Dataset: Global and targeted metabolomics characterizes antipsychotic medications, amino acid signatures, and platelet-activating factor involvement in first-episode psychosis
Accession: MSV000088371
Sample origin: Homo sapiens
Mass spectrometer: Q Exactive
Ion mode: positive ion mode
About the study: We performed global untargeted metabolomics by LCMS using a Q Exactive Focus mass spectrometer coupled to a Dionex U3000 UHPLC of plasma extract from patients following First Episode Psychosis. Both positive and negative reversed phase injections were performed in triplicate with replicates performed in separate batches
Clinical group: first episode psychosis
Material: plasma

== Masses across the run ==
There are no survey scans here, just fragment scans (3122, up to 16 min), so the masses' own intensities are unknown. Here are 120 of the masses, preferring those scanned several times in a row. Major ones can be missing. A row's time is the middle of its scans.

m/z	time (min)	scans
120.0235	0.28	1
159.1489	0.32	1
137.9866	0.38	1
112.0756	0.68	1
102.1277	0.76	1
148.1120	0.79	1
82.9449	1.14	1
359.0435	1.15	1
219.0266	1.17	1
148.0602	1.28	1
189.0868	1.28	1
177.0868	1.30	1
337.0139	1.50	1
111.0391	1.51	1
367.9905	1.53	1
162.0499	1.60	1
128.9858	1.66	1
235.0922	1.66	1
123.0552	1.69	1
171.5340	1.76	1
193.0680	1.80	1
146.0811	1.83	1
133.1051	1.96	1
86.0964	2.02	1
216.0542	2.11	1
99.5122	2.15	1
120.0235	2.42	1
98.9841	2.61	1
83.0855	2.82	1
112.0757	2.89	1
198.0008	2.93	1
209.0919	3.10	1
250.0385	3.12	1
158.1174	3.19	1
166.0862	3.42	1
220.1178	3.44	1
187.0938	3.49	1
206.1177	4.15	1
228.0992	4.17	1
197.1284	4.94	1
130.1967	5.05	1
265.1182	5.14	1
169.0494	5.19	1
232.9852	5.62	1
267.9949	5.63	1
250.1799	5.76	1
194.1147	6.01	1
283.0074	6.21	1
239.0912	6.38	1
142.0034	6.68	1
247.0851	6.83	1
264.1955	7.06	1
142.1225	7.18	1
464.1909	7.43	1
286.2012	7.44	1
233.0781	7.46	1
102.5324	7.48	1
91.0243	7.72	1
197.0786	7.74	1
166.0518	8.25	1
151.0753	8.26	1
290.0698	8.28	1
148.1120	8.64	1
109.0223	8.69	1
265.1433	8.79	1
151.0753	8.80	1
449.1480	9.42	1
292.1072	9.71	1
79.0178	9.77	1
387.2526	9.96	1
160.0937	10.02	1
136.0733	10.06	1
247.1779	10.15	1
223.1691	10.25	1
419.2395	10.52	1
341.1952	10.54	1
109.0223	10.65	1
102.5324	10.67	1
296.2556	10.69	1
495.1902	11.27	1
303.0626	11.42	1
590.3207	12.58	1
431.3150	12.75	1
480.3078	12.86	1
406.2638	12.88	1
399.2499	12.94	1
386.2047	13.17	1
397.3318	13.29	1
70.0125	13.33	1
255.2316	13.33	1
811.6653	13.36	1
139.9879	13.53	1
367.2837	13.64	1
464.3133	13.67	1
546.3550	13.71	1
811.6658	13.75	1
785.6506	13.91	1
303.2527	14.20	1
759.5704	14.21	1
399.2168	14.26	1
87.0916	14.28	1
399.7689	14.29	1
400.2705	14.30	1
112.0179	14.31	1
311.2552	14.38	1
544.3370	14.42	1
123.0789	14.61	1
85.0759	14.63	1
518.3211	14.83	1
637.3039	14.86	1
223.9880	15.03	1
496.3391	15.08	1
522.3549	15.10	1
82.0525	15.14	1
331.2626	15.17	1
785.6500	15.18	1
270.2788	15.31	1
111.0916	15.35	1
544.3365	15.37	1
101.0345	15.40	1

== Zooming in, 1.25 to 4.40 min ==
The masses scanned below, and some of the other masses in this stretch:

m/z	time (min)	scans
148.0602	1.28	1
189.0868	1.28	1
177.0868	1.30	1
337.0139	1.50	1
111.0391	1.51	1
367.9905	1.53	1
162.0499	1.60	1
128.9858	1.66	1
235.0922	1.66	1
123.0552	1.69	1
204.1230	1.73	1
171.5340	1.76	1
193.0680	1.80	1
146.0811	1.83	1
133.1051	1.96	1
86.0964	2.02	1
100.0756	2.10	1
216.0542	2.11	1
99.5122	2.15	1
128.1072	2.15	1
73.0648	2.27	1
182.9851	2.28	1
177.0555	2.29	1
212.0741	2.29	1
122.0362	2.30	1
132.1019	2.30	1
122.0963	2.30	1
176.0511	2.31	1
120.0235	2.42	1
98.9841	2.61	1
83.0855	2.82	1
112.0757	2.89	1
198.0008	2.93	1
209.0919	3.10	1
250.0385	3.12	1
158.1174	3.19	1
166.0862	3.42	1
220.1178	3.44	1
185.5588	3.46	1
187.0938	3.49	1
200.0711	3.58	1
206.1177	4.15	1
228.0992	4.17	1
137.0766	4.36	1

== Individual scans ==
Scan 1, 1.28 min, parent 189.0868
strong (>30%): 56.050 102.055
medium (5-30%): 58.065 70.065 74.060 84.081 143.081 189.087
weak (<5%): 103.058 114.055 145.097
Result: [M+H]+ of C7H12N2O4; best candidate, uncertain: 2-[3-(carboxymethyl)imidazolidin-1-yl]acetic acid, O=C(O)CN1CCN(CC(=O)O)C1. (p = 0.62). Likely class: Carboxylic acids and derivatives.
Candidates for C7H12N2O4 [M+H]+, with the chance of each: 0.62 2-[3-(carboxymethyl)imidazolidin-1-yl]acetic acid, O=C(O)CN1CCN(CC(=O)O)C1; 0.38 something else
Peak assignments: m/z 189.087 C7H13N2O4+ (precursor); m/z 145.097 C6H13N2O2+; m/z 143.081 C6H11N2O2+; m/z 114.055 C5H8NO2+; m/z 102.055 C4H8NO2+; m/z 84.081 C5H10N+; m/z 74.060 C3H8NO+; m/z 70.065 C4H8N+; m/z 58.065 C3H8N+; m/z 56.050 C3H6N+

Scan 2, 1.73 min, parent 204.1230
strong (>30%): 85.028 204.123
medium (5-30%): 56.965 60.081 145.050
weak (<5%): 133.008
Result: Acetylcarnitine, C9H17NO4, [M+H]+, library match (level 2). SMILES CC(=O)OC(CC(=O)[O-])C[N+](C)(C)C. Compound class: Fatty Acyls.
Peak assignments: m/z 204.123 C9H18NO4+ (precursor); m/z 145.050 C6H9O4+; m/z 85.028 C4H5O2+ acylcarnitine marker; m/z 60.081 C3H10N+ protonated trimethylamine

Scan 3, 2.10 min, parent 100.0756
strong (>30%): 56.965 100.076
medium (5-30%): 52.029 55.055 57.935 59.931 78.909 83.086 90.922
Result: Best ion formula, uncertain: C5H10NO+.

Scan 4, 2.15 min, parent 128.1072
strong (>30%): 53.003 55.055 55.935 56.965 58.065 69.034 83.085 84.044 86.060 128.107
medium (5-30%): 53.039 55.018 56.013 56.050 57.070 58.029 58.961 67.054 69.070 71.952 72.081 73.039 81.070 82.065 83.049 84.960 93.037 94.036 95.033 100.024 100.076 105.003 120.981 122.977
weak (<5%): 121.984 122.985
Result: Ion C7H14NO+, likely [M+H]+ of C7H13NO; structure open. (p = 0.72).
Peak assignments: m/z 128.107 C7H14NO+ (precursor); m/z 100.076 C5H10NO+; m/z 86.060 C4H8NO+; m/z 84.044 C4H6NO+; m/z 83.085 C6H11+; m/z 83.049 C5H7O+; m/z 82.065 C5H8N+; m/z 81.070 C6H9+; m/z 72.081 C4H10N+; m/z 69.070 C5H9+; m/z 69.034 C4H5O+; m/z 67.054 C5H7+; m/z 58.065 C3H8N+; m/z 58.029 C2H4NO+; m/z 57.070 C4H9+; m/z 56.050 C3H6N+; m/z 56.013 C2H2NO+; m/z 55.055 C4H7+; m/z 55.018 C3H3O+; m/z 53.039 C4H5+; m/z 53.003 C3HO+

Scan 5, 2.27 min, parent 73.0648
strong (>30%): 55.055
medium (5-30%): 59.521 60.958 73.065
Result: Ion C4H9O+, likely [M+H]+ of C4H8O; structure open. (p = 0.95).
Candidates for C4H8O [M+H]+, with the chance of each: 0.34 Tetrahydrofuran, C1CCOC1; 0.08 Butanone, CCC(C)=O; 0.06 2-methylpropanal, CC(C)C=O; 0.03 Cyclobutanol, OC1CCC1; 0.49 something else
Peak assignments: m/z 73.065 C4H9O+ (precursor); m/z 55.055 C4H7+

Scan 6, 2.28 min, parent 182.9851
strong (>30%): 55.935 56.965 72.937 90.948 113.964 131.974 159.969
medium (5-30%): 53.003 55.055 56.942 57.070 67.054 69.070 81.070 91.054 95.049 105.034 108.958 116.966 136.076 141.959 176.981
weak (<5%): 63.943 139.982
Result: Likely inorganic or metal-containing ion. (p = 0.80)

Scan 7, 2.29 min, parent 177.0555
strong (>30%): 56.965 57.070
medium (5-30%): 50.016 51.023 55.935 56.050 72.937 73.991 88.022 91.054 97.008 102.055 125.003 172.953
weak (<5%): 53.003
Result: Best ion formula, uncertain: C10H9O3+. The call may need more than this one scan. Some main peaks are unassigned, so the spectrum may be mixed.

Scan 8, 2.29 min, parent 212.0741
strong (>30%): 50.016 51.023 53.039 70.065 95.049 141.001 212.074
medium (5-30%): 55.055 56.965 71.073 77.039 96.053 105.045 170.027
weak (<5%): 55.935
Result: Best ion formula, uncertain: C10H14NO2S+. (p = 0.54).
Candidates for C10H13NO2S [M+H]+, with the chance of each: 0.44 1-(benzenesulfonyl)pyrrolidine, O=S(=O)(c1ccccc1)N1CCCC1; 0.56 something else
Peak assignments: m/z 212.074 C10H14NO2S+ (precursor); m/z 170.027 C7H8NO2S+; m/z 141.001 C6H5O2S+; m/z 95.049 C6H7O+; m/z 77.039 C6H5+; m/z 70.065 C4H8N+; m/z 55.055 C4H7+; m/z 53.039 C4H5+; m/z 51.023 C4H3+; m/z 50.016 C4H2+•

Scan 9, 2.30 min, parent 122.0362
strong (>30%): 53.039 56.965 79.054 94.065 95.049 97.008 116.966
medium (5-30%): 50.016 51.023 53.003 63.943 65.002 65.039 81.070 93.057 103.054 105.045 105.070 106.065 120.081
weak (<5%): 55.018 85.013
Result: By mass alone: 65.039 C5H5+, 53.039 C4H5+, 51.023 C4H3+. No confident formula. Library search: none.

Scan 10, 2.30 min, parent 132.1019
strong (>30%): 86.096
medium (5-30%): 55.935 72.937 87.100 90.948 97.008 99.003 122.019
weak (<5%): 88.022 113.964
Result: [M+H]+ of C6H13NO2; a weak lead is Isoleucine, CCC(C)C(N)C(=O)O or something close to it. (p = 0.62). Likely class: Carboxylic acids and derivatives.
Peak assignments: m/z 86.096 C5H12N+

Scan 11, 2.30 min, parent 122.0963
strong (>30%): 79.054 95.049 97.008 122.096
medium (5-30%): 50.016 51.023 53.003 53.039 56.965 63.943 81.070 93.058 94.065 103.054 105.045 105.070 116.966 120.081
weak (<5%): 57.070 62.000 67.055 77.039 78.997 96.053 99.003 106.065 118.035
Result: Ion C8H12N+, likely [M+H]+ of C8H11N; structure open.

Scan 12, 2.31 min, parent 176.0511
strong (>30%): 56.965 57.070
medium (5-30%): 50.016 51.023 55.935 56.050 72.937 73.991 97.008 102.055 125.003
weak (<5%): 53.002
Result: By mass alone: 57.070 C4H9+, 56.050 C3H6N+, 51.023 C4H3+. No confident formula. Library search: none.

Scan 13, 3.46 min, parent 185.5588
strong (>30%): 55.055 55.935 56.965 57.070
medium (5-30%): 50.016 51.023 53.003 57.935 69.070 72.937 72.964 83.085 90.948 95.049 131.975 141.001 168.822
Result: No confident formula. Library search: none.

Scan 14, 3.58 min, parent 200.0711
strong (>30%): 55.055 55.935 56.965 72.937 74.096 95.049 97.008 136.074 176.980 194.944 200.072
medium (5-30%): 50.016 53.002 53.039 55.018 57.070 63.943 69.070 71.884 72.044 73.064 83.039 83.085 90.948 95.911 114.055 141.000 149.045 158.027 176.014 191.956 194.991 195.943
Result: By mass alone: 55.018 C3H3O+, 53.039 C4H5+. No confident formula. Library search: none.

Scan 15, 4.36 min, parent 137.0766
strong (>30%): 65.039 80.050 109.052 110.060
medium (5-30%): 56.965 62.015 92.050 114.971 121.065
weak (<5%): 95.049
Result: No confident formula. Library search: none.

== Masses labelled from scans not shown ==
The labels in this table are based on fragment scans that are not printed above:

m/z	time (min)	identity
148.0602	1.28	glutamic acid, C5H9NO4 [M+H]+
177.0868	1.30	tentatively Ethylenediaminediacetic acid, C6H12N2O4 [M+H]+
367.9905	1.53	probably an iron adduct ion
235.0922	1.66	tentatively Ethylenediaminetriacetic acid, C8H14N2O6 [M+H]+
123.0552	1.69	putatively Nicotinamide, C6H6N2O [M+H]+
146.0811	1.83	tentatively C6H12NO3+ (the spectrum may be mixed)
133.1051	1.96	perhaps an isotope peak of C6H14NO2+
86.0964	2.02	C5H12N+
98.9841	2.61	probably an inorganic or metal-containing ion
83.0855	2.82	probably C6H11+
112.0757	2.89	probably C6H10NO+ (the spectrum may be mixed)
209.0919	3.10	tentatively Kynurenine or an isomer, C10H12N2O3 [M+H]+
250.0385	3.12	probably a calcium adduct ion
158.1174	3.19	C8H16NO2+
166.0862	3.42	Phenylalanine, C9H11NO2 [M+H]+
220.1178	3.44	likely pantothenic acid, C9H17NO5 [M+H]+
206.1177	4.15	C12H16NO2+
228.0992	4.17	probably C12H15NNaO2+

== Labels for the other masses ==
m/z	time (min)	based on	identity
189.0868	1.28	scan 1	tentatively 2-[3-(carboxymethyl)imidazolidin-1-yl]acetic acid, C7H12N2O4 [M+H]+
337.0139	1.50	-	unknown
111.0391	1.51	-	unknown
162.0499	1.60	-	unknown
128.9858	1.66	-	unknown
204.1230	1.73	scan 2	putatively Acetylcarnitine, C9H17NO4 [M+H]+
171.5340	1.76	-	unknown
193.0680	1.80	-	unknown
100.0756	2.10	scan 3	tentatively C5H10NO+
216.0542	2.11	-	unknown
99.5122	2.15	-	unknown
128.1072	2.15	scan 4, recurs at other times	probably C7H13NO [M+H]+ (perhaps background, or a peak's tail)
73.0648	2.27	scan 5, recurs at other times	probably C4H8O [M+H]+ (perhaps background, or a peak's tail)
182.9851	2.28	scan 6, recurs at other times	probably an inorganic or metal-containing ion (perhaps background, or a peak's tail)
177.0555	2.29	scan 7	tentatively C10H9O3+ (the spectrum may be mixed)
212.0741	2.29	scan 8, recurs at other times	tentatively C10H14NO2S+ (perhaps background, or a peak's tail)
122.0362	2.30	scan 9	unknown
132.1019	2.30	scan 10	tentatively Isoleucine or an isomer, C6H13NO2 [M+H]+
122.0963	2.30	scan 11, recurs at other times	probably C8H11N [M+H]+ (perhaps background, or a peak's tail)
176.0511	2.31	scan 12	unknown
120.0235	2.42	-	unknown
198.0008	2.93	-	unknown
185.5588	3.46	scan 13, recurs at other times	unknown (perhaps background, or a peak's tail)
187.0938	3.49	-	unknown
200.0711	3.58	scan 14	unknown
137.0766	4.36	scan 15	unknown